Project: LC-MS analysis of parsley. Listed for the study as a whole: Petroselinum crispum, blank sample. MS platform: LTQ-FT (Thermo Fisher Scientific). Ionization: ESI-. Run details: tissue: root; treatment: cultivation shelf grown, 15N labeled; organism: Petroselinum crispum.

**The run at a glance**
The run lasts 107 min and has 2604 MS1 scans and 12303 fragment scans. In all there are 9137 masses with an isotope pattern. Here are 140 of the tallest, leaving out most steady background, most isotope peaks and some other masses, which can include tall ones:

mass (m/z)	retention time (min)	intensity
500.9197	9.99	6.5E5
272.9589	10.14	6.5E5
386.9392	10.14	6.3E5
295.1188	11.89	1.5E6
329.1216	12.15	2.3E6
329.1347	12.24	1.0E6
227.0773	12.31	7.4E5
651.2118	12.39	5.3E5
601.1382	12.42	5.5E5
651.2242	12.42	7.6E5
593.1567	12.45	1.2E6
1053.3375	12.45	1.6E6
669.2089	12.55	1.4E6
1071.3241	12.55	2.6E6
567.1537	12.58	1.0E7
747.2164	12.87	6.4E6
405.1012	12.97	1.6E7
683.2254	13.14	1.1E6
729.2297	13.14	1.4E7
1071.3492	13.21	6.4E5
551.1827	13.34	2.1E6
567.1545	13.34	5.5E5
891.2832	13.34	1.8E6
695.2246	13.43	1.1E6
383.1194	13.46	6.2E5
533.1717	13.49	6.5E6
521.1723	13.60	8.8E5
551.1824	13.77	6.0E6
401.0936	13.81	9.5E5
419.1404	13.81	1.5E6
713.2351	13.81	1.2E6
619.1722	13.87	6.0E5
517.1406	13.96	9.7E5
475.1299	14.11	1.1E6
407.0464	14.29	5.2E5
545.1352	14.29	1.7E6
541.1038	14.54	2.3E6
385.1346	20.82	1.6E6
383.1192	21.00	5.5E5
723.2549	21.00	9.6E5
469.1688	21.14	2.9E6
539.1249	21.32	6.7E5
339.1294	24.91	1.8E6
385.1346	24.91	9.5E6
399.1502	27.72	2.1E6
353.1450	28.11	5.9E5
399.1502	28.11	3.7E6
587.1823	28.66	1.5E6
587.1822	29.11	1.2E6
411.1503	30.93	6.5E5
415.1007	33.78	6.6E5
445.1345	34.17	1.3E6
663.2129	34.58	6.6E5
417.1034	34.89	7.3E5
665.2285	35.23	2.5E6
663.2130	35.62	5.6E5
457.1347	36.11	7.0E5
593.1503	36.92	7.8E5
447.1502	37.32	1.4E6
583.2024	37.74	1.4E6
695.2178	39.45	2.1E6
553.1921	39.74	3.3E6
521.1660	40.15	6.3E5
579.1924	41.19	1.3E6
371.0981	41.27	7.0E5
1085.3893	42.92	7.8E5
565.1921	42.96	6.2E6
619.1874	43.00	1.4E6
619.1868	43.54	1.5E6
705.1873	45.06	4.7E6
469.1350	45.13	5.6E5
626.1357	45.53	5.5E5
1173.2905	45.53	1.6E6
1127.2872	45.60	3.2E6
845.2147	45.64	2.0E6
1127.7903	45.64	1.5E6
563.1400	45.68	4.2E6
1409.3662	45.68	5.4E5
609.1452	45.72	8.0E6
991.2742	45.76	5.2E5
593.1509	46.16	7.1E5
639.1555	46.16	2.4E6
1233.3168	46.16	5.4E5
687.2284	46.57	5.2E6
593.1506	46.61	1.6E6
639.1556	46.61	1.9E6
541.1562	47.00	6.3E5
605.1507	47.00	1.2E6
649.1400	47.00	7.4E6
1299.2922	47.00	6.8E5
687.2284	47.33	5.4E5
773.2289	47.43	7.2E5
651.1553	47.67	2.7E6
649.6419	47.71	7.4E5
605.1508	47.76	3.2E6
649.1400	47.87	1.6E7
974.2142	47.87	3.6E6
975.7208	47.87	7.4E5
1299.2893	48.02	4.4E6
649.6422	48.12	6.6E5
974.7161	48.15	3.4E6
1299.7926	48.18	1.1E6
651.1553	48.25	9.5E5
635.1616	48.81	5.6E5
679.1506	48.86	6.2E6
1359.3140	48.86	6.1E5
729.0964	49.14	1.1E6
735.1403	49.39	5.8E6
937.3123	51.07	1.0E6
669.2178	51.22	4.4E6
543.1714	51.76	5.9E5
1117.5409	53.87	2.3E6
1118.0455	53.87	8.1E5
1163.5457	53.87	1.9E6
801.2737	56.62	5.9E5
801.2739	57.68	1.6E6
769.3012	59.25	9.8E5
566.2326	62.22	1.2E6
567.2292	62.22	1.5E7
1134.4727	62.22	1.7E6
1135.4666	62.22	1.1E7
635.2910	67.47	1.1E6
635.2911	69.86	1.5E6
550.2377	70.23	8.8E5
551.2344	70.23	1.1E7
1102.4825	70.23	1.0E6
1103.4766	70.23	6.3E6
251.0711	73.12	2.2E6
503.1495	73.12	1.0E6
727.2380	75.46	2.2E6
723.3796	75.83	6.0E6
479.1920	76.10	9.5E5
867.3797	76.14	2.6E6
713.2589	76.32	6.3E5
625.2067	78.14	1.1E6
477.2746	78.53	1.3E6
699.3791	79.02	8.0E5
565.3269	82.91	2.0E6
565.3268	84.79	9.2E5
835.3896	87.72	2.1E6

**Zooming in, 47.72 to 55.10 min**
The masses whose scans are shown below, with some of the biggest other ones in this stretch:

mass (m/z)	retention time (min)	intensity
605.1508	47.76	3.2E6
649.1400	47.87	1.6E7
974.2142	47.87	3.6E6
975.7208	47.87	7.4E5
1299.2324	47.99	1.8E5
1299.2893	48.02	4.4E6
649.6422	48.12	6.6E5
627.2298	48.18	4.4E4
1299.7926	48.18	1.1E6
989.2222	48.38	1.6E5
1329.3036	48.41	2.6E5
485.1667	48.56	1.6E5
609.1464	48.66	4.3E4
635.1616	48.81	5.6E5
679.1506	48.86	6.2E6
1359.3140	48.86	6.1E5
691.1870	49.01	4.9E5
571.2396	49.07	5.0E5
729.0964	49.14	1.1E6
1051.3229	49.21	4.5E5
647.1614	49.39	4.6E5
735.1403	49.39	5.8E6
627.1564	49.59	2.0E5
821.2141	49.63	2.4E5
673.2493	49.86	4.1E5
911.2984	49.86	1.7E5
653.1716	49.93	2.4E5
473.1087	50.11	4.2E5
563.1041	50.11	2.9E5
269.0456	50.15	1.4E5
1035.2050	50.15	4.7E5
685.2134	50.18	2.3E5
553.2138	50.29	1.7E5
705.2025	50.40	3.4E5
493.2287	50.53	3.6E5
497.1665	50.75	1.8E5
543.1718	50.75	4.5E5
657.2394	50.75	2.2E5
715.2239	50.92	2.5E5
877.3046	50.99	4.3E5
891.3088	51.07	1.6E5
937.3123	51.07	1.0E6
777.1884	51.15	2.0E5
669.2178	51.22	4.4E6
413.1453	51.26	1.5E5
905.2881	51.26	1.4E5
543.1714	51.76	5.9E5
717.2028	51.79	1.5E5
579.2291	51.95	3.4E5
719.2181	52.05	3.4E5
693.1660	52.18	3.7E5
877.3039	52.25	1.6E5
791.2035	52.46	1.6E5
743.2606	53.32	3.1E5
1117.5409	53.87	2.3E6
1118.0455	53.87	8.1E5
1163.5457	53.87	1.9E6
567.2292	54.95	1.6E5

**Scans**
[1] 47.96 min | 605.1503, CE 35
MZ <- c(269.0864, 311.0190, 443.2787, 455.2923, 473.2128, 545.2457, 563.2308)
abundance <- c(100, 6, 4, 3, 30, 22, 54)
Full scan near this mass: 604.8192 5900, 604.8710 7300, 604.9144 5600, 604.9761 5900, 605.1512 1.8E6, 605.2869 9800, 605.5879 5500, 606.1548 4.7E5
Best ion formula, uncertain: C28H29O15-. This scan alone may not settle the call. Much of the strong signal is not assigned to this ion.

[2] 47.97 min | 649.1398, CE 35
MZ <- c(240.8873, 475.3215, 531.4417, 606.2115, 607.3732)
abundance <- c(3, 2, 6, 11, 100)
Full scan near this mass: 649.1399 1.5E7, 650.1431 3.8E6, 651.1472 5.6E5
Best ion formula, uncertain: C29H29O17-. Another ion of the same compound would help confirm this. Much of the strong signal is not assigned to this ion.

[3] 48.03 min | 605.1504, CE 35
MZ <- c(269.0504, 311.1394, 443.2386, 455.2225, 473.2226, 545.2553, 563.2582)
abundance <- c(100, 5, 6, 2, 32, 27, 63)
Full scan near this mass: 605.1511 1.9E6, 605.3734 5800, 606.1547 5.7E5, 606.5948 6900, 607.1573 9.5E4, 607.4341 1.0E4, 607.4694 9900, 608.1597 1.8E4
Best ion formula, uncertain: C28H29O15-. This scan alone may not settle the call. Much of the strong signal is not assigned to this ion.

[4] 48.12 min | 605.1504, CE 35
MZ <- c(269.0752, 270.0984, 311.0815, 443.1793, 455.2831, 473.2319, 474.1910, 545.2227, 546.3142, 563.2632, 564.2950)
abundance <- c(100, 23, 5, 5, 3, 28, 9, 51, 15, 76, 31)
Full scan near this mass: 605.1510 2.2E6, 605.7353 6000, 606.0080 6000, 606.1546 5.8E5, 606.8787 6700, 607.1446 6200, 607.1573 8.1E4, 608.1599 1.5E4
Best ion formula, uncertain: C28H29O15-. This scan alone may not settle the call. Much of the strong signal is not assigned to this ion.

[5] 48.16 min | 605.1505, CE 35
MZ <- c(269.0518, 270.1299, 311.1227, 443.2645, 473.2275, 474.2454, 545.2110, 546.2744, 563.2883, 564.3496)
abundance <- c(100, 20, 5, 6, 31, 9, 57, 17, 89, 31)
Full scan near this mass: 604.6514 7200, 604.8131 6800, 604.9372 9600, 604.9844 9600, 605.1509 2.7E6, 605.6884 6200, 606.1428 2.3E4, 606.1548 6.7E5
Best ion formula, uncertain: C28H29O15-. This scan alone may not settle the call. Much of the strong signal is not assigned to this ion.

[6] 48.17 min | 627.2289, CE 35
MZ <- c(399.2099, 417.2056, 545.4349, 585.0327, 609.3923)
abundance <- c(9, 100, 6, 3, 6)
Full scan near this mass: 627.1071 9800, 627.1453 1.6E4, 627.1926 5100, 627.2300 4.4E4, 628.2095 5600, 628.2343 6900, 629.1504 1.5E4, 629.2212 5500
Best ion formula, uncertain: C29H39O15-. This scan alone may not settle the call.

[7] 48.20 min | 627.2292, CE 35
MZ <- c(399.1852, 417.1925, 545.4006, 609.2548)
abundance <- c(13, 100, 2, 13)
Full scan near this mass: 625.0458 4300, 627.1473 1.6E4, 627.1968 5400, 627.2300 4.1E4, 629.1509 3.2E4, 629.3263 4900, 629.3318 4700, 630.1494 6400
Best ion formula, uncertain: C29H39O15-.

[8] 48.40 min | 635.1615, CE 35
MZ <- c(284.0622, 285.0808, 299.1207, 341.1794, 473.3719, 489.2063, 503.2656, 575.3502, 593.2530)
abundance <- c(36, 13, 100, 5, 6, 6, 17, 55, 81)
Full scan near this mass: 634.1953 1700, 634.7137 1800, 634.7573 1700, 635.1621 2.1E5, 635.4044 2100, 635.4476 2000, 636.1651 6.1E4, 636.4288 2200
Best ion formula, uncertain: C29H31O16-. This scan alone may not settle the call. Much of the strong signal is not assigned to this ion.

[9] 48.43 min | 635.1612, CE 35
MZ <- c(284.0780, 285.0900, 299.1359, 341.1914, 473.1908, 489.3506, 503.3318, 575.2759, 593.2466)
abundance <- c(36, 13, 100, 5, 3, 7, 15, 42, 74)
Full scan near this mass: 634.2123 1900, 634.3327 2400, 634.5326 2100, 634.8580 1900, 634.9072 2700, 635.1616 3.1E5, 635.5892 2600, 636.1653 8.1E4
Best ion formula, uncertain: C29H31O16-. This scan alone may not settle the call. Much of the strong signal is not assigned to this ion.

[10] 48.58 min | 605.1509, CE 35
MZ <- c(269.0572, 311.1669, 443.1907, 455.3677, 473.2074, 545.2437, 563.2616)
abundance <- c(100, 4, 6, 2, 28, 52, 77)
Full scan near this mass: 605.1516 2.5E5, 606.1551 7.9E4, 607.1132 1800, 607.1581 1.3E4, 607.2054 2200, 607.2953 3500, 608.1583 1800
Best ion formula, uncertain: C28H29O15-. This scan alone may not settle the call. Much of the strong signal is not assigned to this ion.

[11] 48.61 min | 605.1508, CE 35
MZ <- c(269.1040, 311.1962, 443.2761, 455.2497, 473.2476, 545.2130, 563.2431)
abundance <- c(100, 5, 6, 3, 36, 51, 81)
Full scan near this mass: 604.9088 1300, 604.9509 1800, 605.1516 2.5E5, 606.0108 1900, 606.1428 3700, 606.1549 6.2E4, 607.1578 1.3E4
Best ion formula, uncertain: C28H29O15-. This scan alone may not settle the call. Much of the strong signal is not assigned to this ion.

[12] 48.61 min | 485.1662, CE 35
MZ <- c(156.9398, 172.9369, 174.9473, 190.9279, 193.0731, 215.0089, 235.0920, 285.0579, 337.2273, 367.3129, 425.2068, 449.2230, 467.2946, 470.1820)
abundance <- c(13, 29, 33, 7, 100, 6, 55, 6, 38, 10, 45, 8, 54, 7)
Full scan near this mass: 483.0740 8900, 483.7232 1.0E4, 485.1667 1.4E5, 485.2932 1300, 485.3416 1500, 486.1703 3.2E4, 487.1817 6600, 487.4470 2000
Best ion formula, uncertain: C22H29O12-. Much of the strong signal is not assigned to this ion.

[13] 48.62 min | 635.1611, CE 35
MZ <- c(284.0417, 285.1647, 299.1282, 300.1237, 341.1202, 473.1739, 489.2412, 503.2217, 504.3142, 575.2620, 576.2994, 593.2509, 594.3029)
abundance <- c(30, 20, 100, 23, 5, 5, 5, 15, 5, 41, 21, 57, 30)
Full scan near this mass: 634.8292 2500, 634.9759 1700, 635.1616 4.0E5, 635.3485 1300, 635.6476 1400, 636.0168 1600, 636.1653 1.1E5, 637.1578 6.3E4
Best ion formula, uncertain: C29H31O16-. This scan alone may not settle the call. Much of the strong signal is not assigned to this ion.

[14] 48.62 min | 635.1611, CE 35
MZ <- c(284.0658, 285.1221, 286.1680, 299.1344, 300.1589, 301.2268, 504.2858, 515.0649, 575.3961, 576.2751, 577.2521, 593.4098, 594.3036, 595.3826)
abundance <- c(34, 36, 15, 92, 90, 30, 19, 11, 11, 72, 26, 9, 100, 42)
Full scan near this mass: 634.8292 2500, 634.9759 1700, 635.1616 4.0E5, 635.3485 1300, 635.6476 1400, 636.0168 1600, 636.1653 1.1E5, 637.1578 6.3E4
Best ion formula, uncertain: C29H31O16-. This scan alone may not settle the call. Much of the strong signal is not assigned to this ion.

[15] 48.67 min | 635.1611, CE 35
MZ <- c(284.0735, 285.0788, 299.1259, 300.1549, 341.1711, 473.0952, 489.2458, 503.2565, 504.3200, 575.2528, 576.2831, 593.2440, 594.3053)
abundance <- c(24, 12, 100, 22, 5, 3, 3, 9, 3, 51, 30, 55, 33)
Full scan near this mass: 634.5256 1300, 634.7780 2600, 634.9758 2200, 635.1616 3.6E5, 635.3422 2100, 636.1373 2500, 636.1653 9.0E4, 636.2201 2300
Best ion formula, uncertain: C29H31O16-. This scan alone may not settle the call. Much of the strong signal is not assigned to this ion.

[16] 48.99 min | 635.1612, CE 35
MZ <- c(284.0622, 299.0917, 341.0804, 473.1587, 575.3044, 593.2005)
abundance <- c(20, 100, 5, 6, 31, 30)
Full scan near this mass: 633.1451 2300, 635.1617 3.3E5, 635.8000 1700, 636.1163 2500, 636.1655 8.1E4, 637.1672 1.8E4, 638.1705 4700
Best ion formula, uncertain: C29H31O16-.

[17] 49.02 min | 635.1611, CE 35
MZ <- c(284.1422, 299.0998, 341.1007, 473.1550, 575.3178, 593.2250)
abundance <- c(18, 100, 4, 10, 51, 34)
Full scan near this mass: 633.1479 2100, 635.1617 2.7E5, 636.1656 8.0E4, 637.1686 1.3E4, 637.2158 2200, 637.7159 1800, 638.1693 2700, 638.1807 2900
Best ion formula, uncertain: C29H31O16-. This scan alone may not settle the call.

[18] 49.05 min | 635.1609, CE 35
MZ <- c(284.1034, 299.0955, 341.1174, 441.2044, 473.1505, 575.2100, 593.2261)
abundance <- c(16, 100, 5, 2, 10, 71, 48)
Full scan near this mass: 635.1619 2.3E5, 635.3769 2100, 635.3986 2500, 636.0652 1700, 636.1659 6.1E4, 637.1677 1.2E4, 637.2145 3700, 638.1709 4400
Best ion formula, uncertain: C29H31O16-. This scan alone may not settle the call.

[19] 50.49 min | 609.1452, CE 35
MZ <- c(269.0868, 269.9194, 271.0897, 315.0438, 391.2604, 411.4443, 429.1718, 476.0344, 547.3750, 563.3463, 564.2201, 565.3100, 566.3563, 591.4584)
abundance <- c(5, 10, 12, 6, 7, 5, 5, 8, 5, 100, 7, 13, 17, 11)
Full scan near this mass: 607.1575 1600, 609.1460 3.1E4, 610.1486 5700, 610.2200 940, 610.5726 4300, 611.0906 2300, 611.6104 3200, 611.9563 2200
Best ion formula, uncertain: C27H29O16-. This scan alone may not settle the call. Much of the strong signal is not assigned to this ion.

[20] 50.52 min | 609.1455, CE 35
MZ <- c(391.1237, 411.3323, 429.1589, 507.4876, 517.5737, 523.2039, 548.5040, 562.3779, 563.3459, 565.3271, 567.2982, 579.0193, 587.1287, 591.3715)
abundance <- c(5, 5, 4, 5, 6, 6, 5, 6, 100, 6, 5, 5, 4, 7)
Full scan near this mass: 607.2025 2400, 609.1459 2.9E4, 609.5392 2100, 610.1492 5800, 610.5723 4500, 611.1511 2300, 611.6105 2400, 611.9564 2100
Best ion formula, uncertain: C27H29O16-. Much of the strong signal is not assigned to this ion.

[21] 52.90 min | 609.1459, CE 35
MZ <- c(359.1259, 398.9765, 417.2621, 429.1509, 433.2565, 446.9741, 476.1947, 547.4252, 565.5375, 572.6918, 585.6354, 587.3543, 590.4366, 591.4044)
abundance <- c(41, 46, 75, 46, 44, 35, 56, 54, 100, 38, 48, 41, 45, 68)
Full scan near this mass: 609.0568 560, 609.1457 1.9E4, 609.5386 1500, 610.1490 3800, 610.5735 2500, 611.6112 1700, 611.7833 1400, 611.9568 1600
Composition C27H29O16-; not identified further. This scan alone may not settle the call. Much of the strong signal is not assigned to this ion.

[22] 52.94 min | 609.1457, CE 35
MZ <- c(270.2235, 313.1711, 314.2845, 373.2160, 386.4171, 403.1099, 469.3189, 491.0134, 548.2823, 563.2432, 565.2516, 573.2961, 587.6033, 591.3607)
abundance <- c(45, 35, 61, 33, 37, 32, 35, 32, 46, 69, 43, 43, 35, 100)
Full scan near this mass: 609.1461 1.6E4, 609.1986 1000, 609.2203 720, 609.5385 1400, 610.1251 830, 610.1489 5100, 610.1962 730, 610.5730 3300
Composition C27H29O16-; not identified further. Much of the strong signal is not assigned to this ion.

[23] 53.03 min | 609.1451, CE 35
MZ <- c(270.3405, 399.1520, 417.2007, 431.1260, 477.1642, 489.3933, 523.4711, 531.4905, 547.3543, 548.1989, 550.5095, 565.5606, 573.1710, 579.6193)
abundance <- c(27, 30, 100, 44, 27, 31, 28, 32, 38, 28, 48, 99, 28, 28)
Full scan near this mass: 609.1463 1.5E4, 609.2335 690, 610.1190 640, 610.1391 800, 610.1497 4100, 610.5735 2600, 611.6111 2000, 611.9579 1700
Composition C27H29O16-; not identified further. This scan alone may not settle the call. Much of the strong signal is not assigned to this ion.

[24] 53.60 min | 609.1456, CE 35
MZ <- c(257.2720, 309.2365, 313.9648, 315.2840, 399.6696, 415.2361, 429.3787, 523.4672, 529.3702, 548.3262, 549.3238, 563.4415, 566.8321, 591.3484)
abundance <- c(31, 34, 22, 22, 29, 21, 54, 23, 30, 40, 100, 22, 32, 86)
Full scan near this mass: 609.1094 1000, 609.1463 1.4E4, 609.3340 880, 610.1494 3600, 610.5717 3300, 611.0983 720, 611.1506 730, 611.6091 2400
Best ion formula, uncertain: C27H29O16-. Much of the strong signal is not assigned to this ion.

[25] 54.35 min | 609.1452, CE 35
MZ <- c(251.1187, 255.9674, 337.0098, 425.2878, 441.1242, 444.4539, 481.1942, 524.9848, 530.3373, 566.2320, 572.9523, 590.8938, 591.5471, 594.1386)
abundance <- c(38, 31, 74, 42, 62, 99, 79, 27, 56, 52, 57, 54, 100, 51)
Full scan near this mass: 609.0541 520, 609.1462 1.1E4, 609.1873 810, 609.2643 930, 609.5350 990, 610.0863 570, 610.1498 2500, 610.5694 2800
Best ion formula, uncertain: C27H29O16-. This scan alone may not settle the call. Much of the strong signal is not assigned to this ion.

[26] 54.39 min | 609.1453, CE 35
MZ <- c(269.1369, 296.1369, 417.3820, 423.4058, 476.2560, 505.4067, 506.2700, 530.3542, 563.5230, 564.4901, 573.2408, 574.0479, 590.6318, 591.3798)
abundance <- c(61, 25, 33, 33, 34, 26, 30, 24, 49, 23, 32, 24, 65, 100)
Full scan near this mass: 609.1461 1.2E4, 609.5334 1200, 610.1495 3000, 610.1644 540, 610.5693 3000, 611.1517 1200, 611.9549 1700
Best ion formula, uncertain: C27H29O16-. This scan alone may not settle the call. Much of the strong signal is not assigned to this ion.

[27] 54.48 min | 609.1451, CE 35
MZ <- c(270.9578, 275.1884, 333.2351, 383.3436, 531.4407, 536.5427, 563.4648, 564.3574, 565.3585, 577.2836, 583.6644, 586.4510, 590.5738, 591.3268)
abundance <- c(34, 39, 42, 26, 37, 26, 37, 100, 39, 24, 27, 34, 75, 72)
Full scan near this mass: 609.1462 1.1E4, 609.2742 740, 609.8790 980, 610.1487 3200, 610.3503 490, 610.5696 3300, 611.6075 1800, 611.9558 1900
Best ion formula, uncertain: C27H29O16-. Much of the strong signal is not assigned to this ion.

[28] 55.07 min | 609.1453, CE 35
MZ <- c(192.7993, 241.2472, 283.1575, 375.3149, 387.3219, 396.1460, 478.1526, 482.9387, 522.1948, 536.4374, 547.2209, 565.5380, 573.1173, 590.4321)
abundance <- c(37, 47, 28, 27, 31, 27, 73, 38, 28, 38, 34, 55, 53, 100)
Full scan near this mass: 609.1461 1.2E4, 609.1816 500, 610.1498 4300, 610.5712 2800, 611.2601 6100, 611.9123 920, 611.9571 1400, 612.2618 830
Best ion formula, uncertain: C27H29O16-. Another ion of the same compound would help confirm this. Much of the strong signal is not assigned to this ion.

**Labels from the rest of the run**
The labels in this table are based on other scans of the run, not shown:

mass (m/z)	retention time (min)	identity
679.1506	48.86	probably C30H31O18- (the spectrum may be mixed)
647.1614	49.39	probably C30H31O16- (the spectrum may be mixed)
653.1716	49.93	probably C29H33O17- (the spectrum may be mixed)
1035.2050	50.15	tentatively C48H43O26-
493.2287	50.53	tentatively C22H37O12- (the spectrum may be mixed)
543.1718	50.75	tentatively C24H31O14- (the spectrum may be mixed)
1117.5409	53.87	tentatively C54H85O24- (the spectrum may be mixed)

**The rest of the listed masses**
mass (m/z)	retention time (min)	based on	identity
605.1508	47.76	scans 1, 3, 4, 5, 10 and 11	tentatively C28H29O15- (the spectrum may be mixed)
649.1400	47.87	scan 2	tentatively C29H29O17- (the spectrum may be mixed)
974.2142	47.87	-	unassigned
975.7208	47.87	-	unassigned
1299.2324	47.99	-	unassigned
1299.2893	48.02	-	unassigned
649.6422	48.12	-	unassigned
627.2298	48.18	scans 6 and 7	tentatively C29H39O15-
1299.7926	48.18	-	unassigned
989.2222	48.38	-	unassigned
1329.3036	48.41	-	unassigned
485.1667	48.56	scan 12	tentatively C22H29O12- (the spectrum may be mixed)
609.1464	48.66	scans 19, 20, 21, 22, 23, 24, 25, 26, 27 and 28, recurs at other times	tentatively C27H29O16- (the spectrum may be mixed) (perhaps background, or a peak's tail)
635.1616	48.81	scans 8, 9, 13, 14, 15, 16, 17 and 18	tentatively C29H31O16- (the spectrum may be mixed)
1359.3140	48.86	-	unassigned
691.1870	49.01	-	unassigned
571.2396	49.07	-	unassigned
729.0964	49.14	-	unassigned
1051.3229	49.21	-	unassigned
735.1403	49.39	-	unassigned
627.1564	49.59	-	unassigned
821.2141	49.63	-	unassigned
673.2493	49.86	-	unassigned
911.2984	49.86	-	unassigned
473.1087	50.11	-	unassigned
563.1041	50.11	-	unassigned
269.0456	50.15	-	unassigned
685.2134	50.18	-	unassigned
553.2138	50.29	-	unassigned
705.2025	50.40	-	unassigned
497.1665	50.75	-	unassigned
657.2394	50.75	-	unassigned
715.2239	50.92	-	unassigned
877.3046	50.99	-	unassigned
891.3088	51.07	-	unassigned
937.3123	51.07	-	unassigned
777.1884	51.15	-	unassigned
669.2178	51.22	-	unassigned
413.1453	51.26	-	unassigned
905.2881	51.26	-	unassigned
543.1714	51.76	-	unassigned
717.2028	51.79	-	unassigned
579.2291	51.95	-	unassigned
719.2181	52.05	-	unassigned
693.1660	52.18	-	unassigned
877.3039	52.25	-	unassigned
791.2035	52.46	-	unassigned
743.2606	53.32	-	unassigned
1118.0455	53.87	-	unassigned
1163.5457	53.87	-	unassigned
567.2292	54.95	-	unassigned